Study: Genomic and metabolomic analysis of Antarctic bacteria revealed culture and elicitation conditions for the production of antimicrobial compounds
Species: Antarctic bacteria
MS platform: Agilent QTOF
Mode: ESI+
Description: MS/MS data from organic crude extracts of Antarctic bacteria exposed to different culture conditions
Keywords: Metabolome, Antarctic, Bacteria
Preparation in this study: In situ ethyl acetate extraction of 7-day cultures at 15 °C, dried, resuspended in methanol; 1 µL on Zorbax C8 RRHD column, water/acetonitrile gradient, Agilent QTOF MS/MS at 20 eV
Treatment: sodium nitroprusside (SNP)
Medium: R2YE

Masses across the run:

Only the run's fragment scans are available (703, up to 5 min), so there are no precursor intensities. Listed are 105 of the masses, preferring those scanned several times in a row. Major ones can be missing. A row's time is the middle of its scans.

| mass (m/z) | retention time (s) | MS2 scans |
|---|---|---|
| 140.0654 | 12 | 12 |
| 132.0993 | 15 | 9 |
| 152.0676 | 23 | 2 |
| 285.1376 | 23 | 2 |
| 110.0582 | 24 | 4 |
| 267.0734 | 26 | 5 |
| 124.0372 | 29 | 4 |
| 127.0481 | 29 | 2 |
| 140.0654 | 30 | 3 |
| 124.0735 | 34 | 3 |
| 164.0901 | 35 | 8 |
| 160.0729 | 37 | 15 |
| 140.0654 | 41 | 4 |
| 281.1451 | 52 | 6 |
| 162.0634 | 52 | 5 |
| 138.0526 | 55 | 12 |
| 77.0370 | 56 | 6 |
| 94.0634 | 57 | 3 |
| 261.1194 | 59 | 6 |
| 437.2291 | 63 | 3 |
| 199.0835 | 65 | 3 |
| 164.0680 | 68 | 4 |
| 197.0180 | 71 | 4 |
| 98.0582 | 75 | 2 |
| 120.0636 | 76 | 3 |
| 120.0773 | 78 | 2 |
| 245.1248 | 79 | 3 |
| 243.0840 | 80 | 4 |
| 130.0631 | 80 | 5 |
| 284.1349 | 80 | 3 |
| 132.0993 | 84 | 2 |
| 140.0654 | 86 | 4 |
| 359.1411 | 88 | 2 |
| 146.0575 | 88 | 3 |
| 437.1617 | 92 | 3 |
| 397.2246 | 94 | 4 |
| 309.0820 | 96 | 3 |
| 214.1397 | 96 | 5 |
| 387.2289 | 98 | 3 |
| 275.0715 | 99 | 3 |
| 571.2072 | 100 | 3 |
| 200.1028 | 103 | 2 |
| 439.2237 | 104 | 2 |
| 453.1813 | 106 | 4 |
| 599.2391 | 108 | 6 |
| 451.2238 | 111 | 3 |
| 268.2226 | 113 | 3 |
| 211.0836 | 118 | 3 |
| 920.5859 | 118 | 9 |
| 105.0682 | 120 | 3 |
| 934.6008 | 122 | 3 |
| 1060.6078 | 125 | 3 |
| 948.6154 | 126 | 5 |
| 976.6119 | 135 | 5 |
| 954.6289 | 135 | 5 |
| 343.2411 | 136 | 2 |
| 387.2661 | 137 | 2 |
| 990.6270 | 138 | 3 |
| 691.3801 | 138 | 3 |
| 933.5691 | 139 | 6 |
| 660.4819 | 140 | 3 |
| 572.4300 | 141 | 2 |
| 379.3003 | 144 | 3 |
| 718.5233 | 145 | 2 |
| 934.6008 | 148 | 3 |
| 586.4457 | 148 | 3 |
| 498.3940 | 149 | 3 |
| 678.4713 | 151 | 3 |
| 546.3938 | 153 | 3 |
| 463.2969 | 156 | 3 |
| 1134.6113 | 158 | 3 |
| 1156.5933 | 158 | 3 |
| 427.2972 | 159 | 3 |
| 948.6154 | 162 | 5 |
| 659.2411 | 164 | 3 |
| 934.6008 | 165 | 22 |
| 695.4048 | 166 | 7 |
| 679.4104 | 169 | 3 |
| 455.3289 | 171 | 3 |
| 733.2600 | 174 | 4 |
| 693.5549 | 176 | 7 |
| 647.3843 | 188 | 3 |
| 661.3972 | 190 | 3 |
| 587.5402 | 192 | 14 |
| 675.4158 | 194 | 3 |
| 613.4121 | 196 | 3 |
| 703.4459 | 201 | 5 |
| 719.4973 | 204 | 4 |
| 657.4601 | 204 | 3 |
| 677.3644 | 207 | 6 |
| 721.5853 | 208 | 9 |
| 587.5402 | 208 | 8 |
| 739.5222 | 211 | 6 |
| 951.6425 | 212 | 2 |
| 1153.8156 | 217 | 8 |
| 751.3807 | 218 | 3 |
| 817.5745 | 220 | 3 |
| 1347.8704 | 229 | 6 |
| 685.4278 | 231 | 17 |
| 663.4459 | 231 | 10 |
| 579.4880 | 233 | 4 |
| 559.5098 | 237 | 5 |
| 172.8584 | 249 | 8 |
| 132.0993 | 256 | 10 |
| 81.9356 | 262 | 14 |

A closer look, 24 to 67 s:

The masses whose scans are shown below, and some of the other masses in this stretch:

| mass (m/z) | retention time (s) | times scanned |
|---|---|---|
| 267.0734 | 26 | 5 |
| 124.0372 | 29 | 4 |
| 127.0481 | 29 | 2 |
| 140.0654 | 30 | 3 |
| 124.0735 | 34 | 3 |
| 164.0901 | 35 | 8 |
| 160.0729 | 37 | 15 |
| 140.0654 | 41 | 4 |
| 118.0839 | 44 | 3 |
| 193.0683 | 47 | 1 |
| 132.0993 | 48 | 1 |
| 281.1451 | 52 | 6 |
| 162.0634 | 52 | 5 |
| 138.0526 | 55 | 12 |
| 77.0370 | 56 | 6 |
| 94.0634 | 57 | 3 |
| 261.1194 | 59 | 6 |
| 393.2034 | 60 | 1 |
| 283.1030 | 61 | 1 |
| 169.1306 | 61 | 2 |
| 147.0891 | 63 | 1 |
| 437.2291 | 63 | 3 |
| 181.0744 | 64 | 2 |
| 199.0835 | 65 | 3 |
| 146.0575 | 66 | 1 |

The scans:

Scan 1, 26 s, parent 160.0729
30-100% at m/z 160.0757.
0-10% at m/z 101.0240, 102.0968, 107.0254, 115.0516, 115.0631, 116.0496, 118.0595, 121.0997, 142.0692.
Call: Precursor loses CH3NO to 115.0516. Small ions: 116.0496 C8H6N+. No formula scored well. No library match.

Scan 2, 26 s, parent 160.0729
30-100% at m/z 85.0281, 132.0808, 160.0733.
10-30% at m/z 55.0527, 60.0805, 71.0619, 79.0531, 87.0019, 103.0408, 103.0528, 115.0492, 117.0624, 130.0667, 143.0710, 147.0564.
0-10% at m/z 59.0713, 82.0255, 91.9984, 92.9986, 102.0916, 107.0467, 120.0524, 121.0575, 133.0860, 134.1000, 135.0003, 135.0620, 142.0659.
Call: Best ion formula, uncertain: C8H11NNaO+. A better scan would help confirm this.

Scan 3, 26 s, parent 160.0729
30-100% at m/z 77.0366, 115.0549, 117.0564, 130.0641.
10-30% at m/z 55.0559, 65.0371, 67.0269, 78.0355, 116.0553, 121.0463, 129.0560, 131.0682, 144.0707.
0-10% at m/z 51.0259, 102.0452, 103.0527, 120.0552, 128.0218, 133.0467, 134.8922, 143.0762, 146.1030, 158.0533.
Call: The ion is C8H11NNaO+. This ion alone may not settle the call.

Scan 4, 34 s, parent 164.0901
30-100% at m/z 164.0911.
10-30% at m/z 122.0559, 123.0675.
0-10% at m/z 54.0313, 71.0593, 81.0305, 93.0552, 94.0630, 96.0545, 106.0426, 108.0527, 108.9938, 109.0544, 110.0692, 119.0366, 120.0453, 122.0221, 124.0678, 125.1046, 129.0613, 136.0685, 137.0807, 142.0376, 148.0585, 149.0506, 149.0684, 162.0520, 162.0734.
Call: Best ion formula, uncertain: C6H14NO4+. Possibly formed in the source.

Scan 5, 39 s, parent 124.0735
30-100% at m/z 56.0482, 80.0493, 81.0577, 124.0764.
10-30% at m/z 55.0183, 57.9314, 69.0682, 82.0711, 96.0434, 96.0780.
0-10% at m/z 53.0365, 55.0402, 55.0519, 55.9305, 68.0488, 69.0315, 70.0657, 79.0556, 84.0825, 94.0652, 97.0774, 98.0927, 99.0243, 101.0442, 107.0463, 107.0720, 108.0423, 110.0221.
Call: Precursor loses CO to 96.0780, C2H4 to 96.0434. Small ions: 80.0493 C5H6N+, 70.0657 C4H8N+, 69.0682 C5H9+, 56.0482 C3H6N+. Possible markers: 70.0657 (proline immonium). No formula scored well. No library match.

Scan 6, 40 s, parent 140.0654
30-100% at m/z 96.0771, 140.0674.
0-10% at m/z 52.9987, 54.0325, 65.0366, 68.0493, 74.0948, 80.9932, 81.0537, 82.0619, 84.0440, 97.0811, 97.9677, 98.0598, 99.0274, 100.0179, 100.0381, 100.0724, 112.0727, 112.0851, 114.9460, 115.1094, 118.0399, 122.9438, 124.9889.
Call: Precursor loses C3H9N to 80.9932. No formula scored well. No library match.

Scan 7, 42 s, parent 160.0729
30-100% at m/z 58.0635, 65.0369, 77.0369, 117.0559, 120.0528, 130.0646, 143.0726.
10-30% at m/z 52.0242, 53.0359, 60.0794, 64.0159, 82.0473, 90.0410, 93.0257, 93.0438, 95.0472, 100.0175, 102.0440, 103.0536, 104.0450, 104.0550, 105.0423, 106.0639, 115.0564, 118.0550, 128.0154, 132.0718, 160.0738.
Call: Best ion formula, uncertain: C8H11NNaO+. A better scan would help confirm this. Estimated probability 0.68.
Assigned peaks: 160.0738 C8H11NNaO+ (precursor); 103.0536 C8H7+; 64.0159 C2H3NNa+ (loss of C6H8O); 58.0635 C3H8N+
Candidates for C8H11NO [M+Na]+, with the chance of each: 4-Dimethylaminophenol, CN(C)c1ccc(O)cc1: 11%; other: 89%

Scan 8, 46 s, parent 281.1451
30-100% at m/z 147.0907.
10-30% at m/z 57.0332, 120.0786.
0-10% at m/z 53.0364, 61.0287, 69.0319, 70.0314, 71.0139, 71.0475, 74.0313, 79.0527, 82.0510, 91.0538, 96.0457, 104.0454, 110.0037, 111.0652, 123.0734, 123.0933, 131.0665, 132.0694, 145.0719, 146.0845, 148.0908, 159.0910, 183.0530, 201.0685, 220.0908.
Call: Small ions: 61.0287 C2H5O2+, 57.0332 C3H5O+. No formula scored well. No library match.

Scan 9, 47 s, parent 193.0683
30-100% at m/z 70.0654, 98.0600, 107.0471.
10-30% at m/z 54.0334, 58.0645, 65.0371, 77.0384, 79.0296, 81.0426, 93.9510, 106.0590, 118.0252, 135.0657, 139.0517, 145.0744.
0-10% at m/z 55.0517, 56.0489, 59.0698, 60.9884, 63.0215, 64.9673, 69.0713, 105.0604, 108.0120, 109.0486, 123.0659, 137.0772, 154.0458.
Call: Formula candidates: C6H8F3N4+ 0.90. Top candidate: [M+H]+ of C6H7F3N4. If C6H8F3N4+: fragment formulas: 123.0659 C5H7N4+, 79.0296 C4H3N2+, 70.0654 C4H8N+, 58.0645 C3H8N+, 56.0489 C3H6N+, 54.0334 C3H4N+. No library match.

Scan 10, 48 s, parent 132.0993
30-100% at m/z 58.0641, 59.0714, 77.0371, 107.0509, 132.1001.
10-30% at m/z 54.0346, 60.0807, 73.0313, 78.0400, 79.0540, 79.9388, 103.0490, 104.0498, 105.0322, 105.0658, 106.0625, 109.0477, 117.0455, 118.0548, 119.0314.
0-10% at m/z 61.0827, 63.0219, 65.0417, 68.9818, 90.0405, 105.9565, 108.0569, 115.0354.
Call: Small ions: 60.0807 C3H10N+, 58.0641 C3H8N+. No formula scored well. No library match.

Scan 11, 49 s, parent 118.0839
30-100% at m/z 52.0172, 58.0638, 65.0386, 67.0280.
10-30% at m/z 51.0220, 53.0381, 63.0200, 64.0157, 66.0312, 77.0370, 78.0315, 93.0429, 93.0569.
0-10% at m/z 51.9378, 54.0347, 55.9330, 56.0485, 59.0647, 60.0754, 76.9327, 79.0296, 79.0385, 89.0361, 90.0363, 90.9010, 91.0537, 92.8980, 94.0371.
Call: Best ion formula, uncertain: C5H12NO2+. Estimated probability 0.80.
Assigned peaks: 65.0386 C5H5+ (loss of 2 H2O + NH3); 58.0638 C3H8N+ (loss of C2H4O2); 56.0485 C3H6N+ (loss of C2H6O2); 54.0347 C3H4N+; 53.0381 C4H5+; 52.0172 C3H2N+; 51.0220 C4H3+

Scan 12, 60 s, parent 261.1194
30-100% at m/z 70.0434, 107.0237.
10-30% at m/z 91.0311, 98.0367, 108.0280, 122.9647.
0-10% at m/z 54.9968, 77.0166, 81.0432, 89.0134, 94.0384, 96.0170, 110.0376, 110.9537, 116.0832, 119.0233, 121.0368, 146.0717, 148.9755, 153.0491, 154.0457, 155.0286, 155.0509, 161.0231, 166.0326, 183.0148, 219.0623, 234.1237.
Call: Best ion formula, uncertain: C14H17N2O3+. A better scan would help confirm this. Estimated probability 0.72.
Assigned peaks: 161.0231 C9H5O3+; 107.0237 C5H3N2O+; 81.0432 C4H5N2+

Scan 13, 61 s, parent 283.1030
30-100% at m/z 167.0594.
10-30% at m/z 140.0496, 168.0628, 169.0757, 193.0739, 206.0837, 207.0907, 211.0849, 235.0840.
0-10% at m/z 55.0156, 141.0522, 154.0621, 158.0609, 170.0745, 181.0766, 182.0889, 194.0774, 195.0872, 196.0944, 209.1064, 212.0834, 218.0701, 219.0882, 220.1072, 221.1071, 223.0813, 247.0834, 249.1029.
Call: Best ion formula, uncertain: C14H16N2NaO3+. This ion alone may not settle the call. Estimated probability 0.52.
Assigned peaks: 235.0840 C13H12N2NaO+ (loss of CH4O2); 219.0882 C13H12N2Na+ (loss of CH2O2 + H2O); 195.0872 C11H12N2Na+ (loss of C3H4O3); 169.0757 C11H9N2+; 167.0594 C11H7N2+; 140.0496 C10H6N+

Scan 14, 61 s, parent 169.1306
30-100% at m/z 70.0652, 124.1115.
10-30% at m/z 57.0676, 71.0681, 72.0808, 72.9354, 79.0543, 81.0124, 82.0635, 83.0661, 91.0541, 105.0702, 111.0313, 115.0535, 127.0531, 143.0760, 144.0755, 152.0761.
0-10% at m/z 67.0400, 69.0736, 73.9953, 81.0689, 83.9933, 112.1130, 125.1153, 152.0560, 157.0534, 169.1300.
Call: Small ions: 72.0808 C4H10N+. No formula scored well. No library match.

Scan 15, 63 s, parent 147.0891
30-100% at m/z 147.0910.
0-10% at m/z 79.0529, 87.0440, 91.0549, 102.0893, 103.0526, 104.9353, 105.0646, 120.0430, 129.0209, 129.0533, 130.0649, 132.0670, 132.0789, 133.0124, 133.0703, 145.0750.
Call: Small ions: 87.0440 C4H7O2+. No formula scored well. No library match.

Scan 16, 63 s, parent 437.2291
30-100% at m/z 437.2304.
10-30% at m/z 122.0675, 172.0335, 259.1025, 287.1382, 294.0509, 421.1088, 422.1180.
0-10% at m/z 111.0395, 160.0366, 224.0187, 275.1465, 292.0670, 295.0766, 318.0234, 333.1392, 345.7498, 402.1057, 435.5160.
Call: Best ion formula, uncertain: C18H38NaO10+. This ion alone may not settle the call.

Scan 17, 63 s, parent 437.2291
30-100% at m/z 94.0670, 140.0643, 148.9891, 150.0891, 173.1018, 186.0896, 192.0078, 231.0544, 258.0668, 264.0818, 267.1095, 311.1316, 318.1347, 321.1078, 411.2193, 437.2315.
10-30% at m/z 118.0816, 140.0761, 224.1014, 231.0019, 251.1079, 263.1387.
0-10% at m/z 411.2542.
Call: Best ion formula, uncertain: C18H38NaO10+. This ion alone may not settle the call. Some main peaks are unassigned, so the spectrum may be mixed.

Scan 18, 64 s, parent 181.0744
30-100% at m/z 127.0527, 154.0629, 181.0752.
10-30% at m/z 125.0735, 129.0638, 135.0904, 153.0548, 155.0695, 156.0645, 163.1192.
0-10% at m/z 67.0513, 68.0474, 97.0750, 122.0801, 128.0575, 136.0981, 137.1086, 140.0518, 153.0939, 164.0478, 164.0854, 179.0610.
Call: C12H9N2+; most likely C12H8N2 as [M+H]+. No structure assigned. Some main peaks are unassigned, so the spectrum may be mixed.

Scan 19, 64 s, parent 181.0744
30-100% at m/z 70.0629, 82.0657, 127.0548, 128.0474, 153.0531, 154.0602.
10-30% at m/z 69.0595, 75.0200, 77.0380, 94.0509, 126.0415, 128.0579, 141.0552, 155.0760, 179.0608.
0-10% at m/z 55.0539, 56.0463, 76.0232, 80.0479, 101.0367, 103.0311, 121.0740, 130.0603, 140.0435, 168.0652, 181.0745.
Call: Tentatively 1,10-Phenanthroline, c1cnc2c(c1)ccc1cccnc12 (C12H8N2, [M+H]+).

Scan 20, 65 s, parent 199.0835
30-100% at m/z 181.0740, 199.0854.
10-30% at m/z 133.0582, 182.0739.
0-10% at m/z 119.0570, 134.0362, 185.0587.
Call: Precursor loses H2O to 181.0740. Formula candidates: C5H16N2O4P+ 0.55. Top candidate: [M+H]+ of C5H15N2O4P. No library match.

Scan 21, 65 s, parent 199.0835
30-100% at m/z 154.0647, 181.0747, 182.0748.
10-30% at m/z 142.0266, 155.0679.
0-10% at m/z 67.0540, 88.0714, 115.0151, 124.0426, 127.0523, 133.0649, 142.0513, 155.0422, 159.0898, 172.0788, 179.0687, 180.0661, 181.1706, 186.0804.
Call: C12H11N2O+; most likely C12H10N2O as [M+H]+. No structure assigned. Estimated probability 0.78.
Assigned peaks: 181.0747 C12H9N2+ (loss of H2O); 154.0647 C11H8N+ (loss of CH3NO); 133.0649 C9H9O+ (loss of C3H2N2); 127.0523 C10H7+ (loss of C2H4N2O); 67.0540 C5H7+
Candidates for C12H10N2O [M+H]+, with the chance of each: 4-Nitrosodiphenylamine, O=Nc1ccc(Nc2ccccc2)cc1: 22%; other: 78%

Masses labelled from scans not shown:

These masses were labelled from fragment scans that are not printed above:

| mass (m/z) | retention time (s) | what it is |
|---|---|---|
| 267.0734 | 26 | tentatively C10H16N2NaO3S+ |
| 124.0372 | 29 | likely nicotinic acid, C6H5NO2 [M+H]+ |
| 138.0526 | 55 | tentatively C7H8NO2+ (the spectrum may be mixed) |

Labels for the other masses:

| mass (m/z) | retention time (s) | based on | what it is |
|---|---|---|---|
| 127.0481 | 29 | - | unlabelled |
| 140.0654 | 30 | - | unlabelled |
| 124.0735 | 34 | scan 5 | unlabelled |
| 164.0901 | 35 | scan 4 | tentatively C6H14NO4+ |
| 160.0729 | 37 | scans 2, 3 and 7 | tentatively C8H11NNaO+ |
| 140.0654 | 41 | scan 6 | unlabelled |
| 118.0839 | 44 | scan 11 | tentatively C5H12NO2+ |
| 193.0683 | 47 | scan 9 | unlabelled |
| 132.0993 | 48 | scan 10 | unlabelled |
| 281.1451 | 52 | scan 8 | unlabelled |
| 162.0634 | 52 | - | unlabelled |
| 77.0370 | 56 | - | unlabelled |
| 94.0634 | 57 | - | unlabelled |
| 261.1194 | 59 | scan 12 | tentatively C14H17N2O3+ |
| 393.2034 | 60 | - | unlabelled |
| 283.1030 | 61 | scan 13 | tentatively C14H16N2NaO3+ |
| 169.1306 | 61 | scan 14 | unlabelled |
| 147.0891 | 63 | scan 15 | unlabelled |
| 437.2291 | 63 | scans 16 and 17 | tentatively C18H38NaO10+ |
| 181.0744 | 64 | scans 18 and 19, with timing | tentatively 1,10-Phenanthroline, C12H8N2 [M+H]+, usually a lab contaminant, though it may just be [M+H-H2O]+ of the molecule that gives 199.0835 (C12H10N2O) |
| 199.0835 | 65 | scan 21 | probably C12H10N2O [M+H]+ |
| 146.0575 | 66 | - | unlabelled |